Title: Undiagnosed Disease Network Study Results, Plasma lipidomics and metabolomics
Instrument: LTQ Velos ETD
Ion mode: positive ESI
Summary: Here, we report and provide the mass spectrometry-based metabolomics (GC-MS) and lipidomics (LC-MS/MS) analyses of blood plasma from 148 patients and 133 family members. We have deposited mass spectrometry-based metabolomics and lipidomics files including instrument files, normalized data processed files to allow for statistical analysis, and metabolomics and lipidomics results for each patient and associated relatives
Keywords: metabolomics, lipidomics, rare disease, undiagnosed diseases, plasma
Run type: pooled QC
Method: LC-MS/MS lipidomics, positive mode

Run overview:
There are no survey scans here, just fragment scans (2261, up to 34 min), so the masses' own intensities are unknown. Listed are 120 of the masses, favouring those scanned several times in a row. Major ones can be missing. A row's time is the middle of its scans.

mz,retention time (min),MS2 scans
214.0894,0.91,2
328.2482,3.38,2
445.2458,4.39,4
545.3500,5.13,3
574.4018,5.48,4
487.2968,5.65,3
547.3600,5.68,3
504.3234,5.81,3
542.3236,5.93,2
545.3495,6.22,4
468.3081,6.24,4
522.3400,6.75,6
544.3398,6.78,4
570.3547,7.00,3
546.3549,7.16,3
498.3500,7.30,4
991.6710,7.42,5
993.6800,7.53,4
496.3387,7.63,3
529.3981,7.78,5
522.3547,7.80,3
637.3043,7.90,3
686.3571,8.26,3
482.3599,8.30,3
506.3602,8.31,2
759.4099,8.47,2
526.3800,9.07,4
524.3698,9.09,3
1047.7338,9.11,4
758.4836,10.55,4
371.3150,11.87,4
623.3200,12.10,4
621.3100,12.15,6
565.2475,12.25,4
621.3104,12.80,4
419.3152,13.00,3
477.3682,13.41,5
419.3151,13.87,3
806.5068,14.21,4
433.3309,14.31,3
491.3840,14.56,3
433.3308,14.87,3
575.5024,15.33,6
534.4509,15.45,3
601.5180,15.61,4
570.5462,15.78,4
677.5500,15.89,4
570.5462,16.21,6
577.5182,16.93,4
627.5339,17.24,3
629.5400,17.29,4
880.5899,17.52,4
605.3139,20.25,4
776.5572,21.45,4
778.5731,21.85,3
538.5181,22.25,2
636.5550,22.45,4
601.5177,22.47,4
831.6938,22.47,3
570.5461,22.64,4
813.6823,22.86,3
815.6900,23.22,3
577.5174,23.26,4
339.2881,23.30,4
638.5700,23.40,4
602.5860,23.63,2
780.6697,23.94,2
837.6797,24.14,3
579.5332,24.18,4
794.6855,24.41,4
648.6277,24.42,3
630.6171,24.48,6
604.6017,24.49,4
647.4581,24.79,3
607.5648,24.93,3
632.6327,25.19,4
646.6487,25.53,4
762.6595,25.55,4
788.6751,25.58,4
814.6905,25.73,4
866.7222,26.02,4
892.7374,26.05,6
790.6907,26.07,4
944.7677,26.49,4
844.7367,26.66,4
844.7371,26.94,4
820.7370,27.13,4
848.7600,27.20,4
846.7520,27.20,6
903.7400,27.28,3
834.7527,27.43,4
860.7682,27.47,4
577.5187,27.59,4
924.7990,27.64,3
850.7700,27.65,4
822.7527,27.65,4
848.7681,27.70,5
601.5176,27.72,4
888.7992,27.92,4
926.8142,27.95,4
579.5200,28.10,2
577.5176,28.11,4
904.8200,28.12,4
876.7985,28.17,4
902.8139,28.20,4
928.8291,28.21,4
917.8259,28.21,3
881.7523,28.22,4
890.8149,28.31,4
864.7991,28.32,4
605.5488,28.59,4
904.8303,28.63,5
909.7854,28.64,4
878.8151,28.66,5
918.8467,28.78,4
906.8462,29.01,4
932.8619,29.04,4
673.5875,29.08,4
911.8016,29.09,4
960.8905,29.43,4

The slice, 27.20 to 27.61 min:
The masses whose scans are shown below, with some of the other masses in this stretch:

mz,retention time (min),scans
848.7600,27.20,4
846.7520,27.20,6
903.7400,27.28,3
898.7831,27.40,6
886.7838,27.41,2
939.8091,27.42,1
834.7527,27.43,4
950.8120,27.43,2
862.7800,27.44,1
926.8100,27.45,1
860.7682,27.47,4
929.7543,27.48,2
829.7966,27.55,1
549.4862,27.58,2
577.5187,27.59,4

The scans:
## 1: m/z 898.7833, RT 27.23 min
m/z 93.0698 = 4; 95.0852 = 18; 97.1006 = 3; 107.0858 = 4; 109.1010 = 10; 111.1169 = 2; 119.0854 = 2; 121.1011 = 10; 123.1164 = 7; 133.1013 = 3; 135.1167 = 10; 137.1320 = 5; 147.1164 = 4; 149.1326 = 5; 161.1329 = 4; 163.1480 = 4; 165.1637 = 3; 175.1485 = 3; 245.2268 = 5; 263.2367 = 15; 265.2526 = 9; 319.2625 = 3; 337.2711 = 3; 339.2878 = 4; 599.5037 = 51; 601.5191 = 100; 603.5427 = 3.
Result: Level 3: TG 54:5 | C57H100O6 | [M+NH4]+.
Peak assignments:
  93.0698 C7H9+
  95.0852 C7H11+
  109.1010 C8H13+
  121.1011 C9H13+
  123.1164 C9H15+
  135.1167 C10H15+
  137.1320 C10H17+
  147.1164 C11H15+
  149.1326 C11H17+
  245.2268 C18H29+
  263.2367 C18H31O+
  265.2526 C18H33O+
  339.2878 C21H39O3+
  599.5037 C39H67O4+
  601.5191 C39H69O4+

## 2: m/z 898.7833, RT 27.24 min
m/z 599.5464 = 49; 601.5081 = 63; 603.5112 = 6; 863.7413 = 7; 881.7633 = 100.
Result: The ion is C57H104NO6+. Confidence 0.98. Class: Glycerolipids.
Peak assignments:
  601.5081 C38H67NO4+•

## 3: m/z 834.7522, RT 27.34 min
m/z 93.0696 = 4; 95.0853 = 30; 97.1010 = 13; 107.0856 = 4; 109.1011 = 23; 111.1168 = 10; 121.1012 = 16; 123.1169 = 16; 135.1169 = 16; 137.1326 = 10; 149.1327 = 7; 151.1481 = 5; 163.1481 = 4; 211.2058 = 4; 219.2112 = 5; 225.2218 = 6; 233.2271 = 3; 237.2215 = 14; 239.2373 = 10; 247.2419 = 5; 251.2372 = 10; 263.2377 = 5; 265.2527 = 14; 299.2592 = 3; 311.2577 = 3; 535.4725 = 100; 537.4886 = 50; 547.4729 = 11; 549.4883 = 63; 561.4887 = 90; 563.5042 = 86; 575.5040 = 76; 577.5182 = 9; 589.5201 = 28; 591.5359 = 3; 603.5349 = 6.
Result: [M+NH4]+ of TG 49:2, C52H96O6 (rule-based lipid annotation). Only the total of carbons and double bonds is known.
Peak assignments:
  93.0696 C7H9+
  95.0853 C7H11+
  97.1010 C7H13+
  107.0856 C8H11+
  109.1011 C8H13+
  111.1168 C8H15+
  121.1012 C9H13+
  123.1169 C9H15+
  135.1169 C10H15+
  137.1326 C10H17+
  149.1327 C11H17+
  151.1481 C11H19+
  163.1481 C12H19+
  219.2112 C16H27+
  225.2218 C15H29O+
  237.2215 C16H29O+
  239.2373 C16H31O+
  247.2419 C18H31+
  251.2372 C17H31O+
  263.2377 C18H31O+
  265.2527 C18H33O+
  535.4725 C34H63O4+
  537.4886 C34H65O4+
  547.4729 C35H63O4+
  549.4883 C35H65O4+
  561.4887 C36H65O4+
  563.5042 C36H67O4+
  575.5040 C37H67O4+
  577.5182 C37H69O4+
  589.5201 C38H69O4+
  603.5349 C39H71O4+

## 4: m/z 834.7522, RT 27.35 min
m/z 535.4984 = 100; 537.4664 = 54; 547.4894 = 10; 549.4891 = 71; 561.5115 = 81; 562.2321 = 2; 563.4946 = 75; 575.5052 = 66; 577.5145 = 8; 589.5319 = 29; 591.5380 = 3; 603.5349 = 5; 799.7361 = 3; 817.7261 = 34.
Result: The ion is C52H100NO6+.

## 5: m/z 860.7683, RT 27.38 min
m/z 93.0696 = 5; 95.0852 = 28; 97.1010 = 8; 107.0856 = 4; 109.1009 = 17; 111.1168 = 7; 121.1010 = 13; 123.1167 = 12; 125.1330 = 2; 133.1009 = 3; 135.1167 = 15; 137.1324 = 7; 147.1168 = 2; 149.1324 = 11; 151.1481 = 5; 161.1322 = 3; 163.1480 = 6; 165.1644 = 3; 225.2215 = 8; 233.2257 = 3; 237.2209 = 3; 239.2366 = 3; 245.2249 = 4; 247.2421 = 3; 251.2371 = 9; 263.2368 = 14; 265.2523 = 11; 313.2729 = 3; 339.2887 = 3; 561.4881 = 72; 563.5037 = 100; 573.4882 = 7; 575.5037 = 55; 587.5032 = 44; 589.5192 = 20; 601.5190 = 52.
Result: triacylglycerol; TG 51:3; C54H98O6; [M+NH4]+.
Peak assignments:
  93.0696 C7H9+
  95.0852 C7H11+
  97.1010 C7H13+
  109.1009 C8H13+
  111.1168 C8H15+
  121.1010 C9H13+
  123.1167 C9H15+
  135.1167 C10H15+
  137.1324 C10H17+
  149.1324 C11H17+
  151.1481 C11H19+
  163.1480 C12H19+
  225.2215 C15H29O+
  251.2371 C17H31O+
  263.2368 C18H31O+
  265.2523 C18H33O+
  561.4881 C36H65O4+
  563.5037 C36H67O4+
  573.4882 C37H65O4+
  575.5037 C37H67O4+
  587.5032 C38H67O4+
  589.5192 C38H69O4+
  601.5190 C39H69O4+

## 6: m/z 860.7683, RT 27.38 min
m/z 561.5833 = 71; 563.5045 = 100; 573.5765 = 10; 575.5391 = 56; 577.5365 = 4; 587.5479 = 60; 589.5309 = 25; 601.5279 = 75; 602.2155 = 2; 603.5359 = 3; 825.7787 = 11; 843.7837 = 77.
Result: The ion is C54H102NO6+. Confidence 1.00. Class: Glycerolipids.
Peak assignments:
  563.5045 C36H67O4+
  575.5391 C38H71O3+

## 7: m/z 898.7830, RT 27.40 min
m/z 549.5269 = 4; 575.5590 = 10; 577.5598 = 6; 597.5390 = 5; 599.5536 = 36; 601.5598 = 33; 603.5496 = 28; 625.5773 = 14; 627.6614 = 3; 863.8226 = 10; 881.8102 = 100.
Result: Ion formula probably C57H104NO6+. Some main peaks are unassigned, so the spectrum may be mixed.

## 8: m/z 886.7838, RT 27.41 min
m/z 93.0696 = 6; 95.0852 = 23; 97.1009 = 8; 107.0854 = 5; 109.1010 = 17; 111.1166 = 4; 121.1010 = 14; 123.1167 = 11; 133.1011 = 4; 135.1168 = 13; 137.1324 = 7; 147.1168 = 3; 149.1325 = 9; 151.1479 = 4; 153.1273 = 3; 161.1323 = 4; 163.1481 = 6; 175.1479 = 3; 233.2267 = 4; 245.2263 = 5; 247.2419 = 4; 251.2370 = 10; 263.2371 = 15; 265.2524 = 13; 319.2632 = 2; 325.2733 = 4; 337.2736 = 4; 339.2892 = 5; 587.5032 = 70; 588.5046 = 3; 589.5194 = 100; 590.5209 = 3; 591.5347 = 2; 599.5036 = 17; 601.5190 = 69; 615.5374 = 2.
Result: triacylglycerol; TG 53:4; C56H100O6; [M+NH4]+.
Peak assignments:
  93.0696 C7H9+
  95.0852 C7H11+
  97.1009 C7H13+
  107.0854 C8H11+
  109.1010 C8H13+
  111.1166 C8H15+
  121.1010 C9H13+
  123.1167 C9H15+
  135.1168 C10H15+
  137.1324 C10H17+
  149.1325 C11H17+
  151.1479 C11H19+
  163.1481 C12H19+
  245.2263 C18H29+
  251.2370 C17H31O+
  263.2371 C18H31O+
  265.2524 C18H33O+
  339.2892 C21H39O3+
  587.5032 C38H67O4+
  589.5194 C38H69O4+
  599.5036 C39H67O4+
  601.5190 C39H69O4+

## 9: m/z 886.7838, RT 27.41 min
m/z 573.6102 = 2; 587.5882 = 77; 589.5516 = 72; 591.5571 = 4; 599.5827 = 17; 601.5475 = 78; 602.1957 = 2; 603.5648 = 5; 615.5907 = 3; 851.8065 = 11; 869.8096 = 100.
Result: Ion formula probably C56H104NO6+.

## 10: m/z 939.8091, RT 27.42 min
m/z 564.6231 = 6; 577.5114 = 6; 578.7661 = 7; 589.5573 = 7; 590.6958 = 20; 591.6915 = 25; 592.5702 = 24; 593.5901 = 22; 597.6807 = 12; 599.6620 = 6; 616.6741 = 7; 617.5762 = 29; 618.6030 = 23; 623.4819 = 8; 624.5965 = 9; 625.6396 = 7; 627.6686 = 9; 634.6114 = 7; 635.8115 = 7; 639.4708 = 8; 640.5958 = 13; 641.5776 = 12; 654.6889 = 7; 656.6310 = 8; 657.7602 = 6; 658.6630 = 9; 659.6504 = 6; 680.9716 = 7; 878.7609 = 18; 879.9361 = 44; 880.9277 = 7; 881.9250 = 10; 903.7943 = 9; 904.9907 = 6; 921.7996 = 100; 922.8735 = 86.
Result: Ion formula probably C59H107N2O6+. Another ion of the same compound would help confirm this. Confidence 0.63.
Peak assignments:
  577.5114 C39H65N2O+
  592.5702 C41H72N2+•
  593.5901 C42H75N+•
  616.6741 C43H86N+
  617.5762 C43H73N2+
  625.6396 C43H81N2+
  634.6114 C41H80NO3+
  654.6889 C46H88N+
  659.6504 C48H83+
  878.7609 C57H100NO5+
  903.7943 C59H103N2O4+
  921.7996 C59H105N2O5+

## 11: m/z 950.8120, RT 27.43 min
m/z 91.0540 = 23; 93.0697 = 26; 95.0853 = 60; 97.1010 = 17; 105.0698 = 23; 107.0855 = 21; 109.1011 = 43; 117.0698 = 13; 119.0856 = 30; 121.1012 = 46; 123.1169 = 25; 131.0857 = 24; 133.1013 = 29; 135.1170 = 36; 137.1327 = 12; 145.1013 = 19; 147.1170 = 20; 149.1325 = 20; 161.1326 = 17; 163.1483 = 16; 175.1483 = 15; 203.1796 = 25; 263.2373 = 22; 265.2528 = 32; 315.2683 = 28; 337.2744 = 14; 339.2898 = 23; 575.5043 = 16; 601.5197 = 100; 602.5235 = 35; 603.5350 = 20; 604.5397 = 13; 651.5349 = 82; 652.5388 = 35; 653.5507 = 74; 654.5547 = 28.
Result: [M+NH4]+ of TG 58:7, C61H104O6 (rule-based lipid annotation).
Peak assignments:
  91.0540 C7H7+
  93.0697 C7H9+
  95.0853 C7H11+
  97.1010 C7H13+
  105.0698 C8H9+
  107.0855 C8H11+
  109.1011 C8H13+
  117.0698 C9H9+
  119.0856 C9H11+
  121.1012 C9H13+
  123.1169 C9H15+
  131.0857 C10H11+
  133.1013 C10H13+
  135.1170 C10H15+
  137.1327 C10H17+
  145.1013 C11H13+
  147.1170 C11H15+
  149.1325 C11H17+
  161.1326 C12H17+
  163.1483 C12H19+
  175.1483 C13H19+
  203.1796 C15H23+
  263.2373 C18H31O+
  265.2528 C18H33O+
  315.2683 C22H35O+
  337.2744 C21H37O3+
  339.2898 C21H39O3+
  575.5043 C37H67O4+
  601.5197 C39H69O4+
  603.5350 C39H71O4+
  604.5397 C39H72O4+•
  651.5349 C43H71O4+
  653.5507 C43H73O4+

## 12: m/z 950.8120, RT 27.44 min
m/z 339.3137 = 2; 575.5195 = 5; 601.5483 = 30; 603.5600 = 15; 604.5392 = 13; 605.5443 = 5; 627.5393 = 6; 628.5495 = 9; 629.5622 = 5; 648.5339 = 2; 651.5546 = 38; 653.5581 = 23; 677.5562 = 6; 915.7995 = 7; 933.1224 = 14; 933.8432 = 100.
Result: Ion formula probably C61H108NO6+.

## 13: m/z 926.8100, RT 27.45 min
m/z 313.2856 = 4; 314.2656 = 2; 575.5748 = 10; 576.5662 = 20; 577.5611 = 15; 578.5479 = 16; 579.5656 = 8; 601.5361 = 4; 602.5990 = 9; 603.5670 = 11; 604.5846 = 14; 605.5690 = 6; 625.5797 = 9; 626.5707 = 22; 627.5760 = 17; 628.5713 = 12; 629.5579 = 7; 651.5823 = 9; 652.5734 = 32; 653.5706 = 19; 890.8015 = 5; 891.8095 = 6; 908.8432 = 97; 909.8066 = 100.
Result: Ion formula probably C59H106NO6+. The selected precursor is its M+2 isotope peak.

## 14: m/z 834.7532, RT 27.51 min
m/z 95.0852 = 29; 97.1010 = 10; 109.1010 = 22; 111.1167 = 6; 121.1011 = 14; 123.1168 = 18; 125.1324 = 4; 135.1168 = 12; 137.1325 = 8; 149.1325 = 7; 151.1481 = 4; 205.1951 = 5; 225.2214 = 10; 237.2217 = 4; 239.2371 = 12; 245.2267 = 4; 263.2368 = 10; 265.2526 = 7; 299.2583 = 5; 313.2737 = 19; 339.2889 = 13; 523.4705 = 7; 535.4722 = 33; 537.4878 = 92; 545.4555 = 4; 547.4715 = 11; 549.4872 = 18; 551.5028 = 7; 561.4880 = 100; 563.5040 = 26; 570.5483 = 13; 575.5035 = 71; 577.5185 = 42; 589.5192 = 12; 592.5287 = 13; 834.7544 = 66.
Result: [M+NH4]+ of TG 49:2, C52H96O6 (rule-based lipid annotation).
Peak assignments:
  95.0852 C7H11+
  97.1010 C7H13+
  109.1010 C8H13+
  111.1167 C8H15+
  121.1011 C9H13+
  123.1168 C9H15+
  135.1168 C10H15+
  137.1325 C10H17+
  149.1325 C11H17+
  205.1951 C15H25+
  225.2214 C15H29O+
  237.2217 C16H29O+
  239.2371 C16H31O+
  263.2368 C18H31O+
  265.2526 C18H33O+
  299.2583 C18H35O3+
  313.2737 C19H37O3+
  339.2889 C21H39O3+
  523.4705 C33H63O4+
  535.4722 C34H63O4+
  537.4878 C34H65O4+
  547.4715 C35H63O4+
  549.4872 C35H65O4+
  551.5028 C35H67O4+
  561.4880 C36H65O4+
  563.5040 C36H67O4+
  575.5035 C37H67O4+
  577.5185 C37H69O4+
  589.5192 C38H69O4+
  592.5287 C37H70NO4+
  834.7544 C52H100NO6+ (precursor)

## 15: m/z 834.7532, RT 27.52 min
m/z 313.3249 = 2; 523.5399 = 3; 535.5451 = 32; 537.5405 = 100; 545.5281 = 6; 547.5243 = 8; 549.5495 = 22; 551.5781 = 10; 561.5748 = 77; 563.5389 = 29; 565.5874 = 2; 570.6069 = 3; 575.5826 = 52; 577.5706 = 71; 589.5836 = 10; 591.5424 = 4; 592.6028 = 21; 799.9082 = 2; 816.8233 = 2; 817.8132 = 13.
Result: Ion formula probably C52H100NO6+. A better scan would help confirm this.

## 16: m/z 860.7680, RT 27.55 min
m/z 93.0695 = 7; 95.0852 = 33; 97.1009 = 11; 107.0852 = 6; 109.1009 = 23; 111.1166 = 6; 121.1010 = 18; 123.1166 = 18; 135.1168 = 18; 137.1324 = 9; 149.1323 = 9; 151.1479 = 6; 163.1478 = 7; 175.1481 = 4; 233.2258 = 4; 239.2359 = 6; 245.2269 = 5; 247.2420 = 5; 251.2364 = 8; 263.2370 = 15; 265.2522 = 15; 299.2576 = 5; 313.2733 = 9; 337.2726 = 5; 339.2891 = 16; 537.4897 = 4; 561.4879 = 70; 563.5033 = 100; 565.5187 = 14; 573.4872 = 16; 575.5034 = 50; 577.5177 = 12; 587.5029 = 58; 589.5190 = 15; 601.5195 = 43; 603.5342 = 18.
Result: Level 3: TG 51:3 | C54H98O6 | [M+NH4]+.
Peak assignments:
  93.0695 C7H9+
  95.0852 C7H11+
  97.1009 C7H13+
  107.0852 C8H11+
  109.1009 C8H13+
  111.1166 C8H15+
  121.1010 C9H13+
  123.1166 C9H15+
  135.1168 C10H15+
  137.1324 C10H17+
  149.1323 C11H17+
  151.1479 C11H19+
  163.1478 C12H19+
  175.1481 C13H19+
  233.2258 C17H29+
  239.2359 C16H31O+
  245.2269 C18H29+
  247.2420 C18H31+
  251.2364 C17H31O+
  263.2370 C18H31O+
  265.2522 C18H33O+
  299.2576 C18H35O3+
  313.2733 C19H37O3+
  337.2726 C21H37O3+
  339.2891 C21H39O3+
  537.4897 C34H65O4+
  561.4879 C36H65O4+
  563.5033 C36H67O4+
  565.5187 C36H69O4+
  573.4872 C37H65O4+
  575.5034 C37H67O4+
  577.5177 C37H69O4+
  587.5029 C38H67O4+
  589.5190 C38H69O4+
  601.5195 C39H69O4+
  603.5342 C39H71O4+

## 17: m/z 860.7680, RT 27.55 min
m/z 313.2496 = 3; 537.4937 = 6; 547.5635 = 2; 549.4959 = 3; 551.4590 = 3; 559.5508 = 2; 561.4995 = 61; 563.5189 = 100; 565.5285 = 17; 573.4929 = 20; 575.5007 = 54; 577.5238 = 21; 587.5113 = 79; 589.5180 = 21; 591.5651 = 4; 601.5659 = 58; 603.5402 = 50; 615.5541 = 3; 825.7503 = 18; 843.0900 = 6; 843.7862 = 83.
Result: The ion is C54H102NO6+.

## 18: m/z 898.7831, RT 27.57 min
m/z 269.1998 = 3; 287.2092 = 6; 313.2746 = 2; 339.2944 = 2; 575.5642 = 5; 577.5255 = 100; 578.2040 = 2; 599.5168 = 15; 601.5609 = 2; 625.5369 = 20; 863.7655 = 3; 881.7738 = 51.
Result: The ion is C57H104NO6+.

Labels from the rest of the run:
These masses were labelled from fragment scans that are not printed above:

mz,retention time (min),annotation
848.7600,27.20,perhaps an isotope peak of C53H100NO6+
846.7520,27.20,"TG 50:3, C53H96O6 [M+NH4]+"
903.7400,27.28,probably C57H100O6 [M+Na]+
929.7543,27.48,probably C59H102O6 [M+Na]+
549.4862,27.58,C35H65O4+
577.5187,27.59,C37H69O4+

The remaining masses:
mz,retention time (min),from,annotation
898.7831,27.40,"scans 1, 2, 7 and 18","TG 54:5, C57H100O6 [M+NH4]+"
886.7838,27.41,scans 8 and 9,"TG 53:4, C56H100O6 [M+NH4]+"
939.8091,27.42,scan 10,tentatively C59H107N2O6+
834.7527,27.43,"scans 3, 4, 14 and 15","TG 49:2, C52H96O6 [M+NH4]+"
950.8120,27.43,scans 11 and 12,"TG 58:7, C61H104O6 [M+NH4]+"
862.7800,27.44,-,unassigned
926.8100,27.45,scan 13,perhaps an isotope peak of C59H106NO6+
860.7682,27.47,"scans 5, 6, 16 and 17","TG 51:3, C54H98O6 [M+NH4]+"
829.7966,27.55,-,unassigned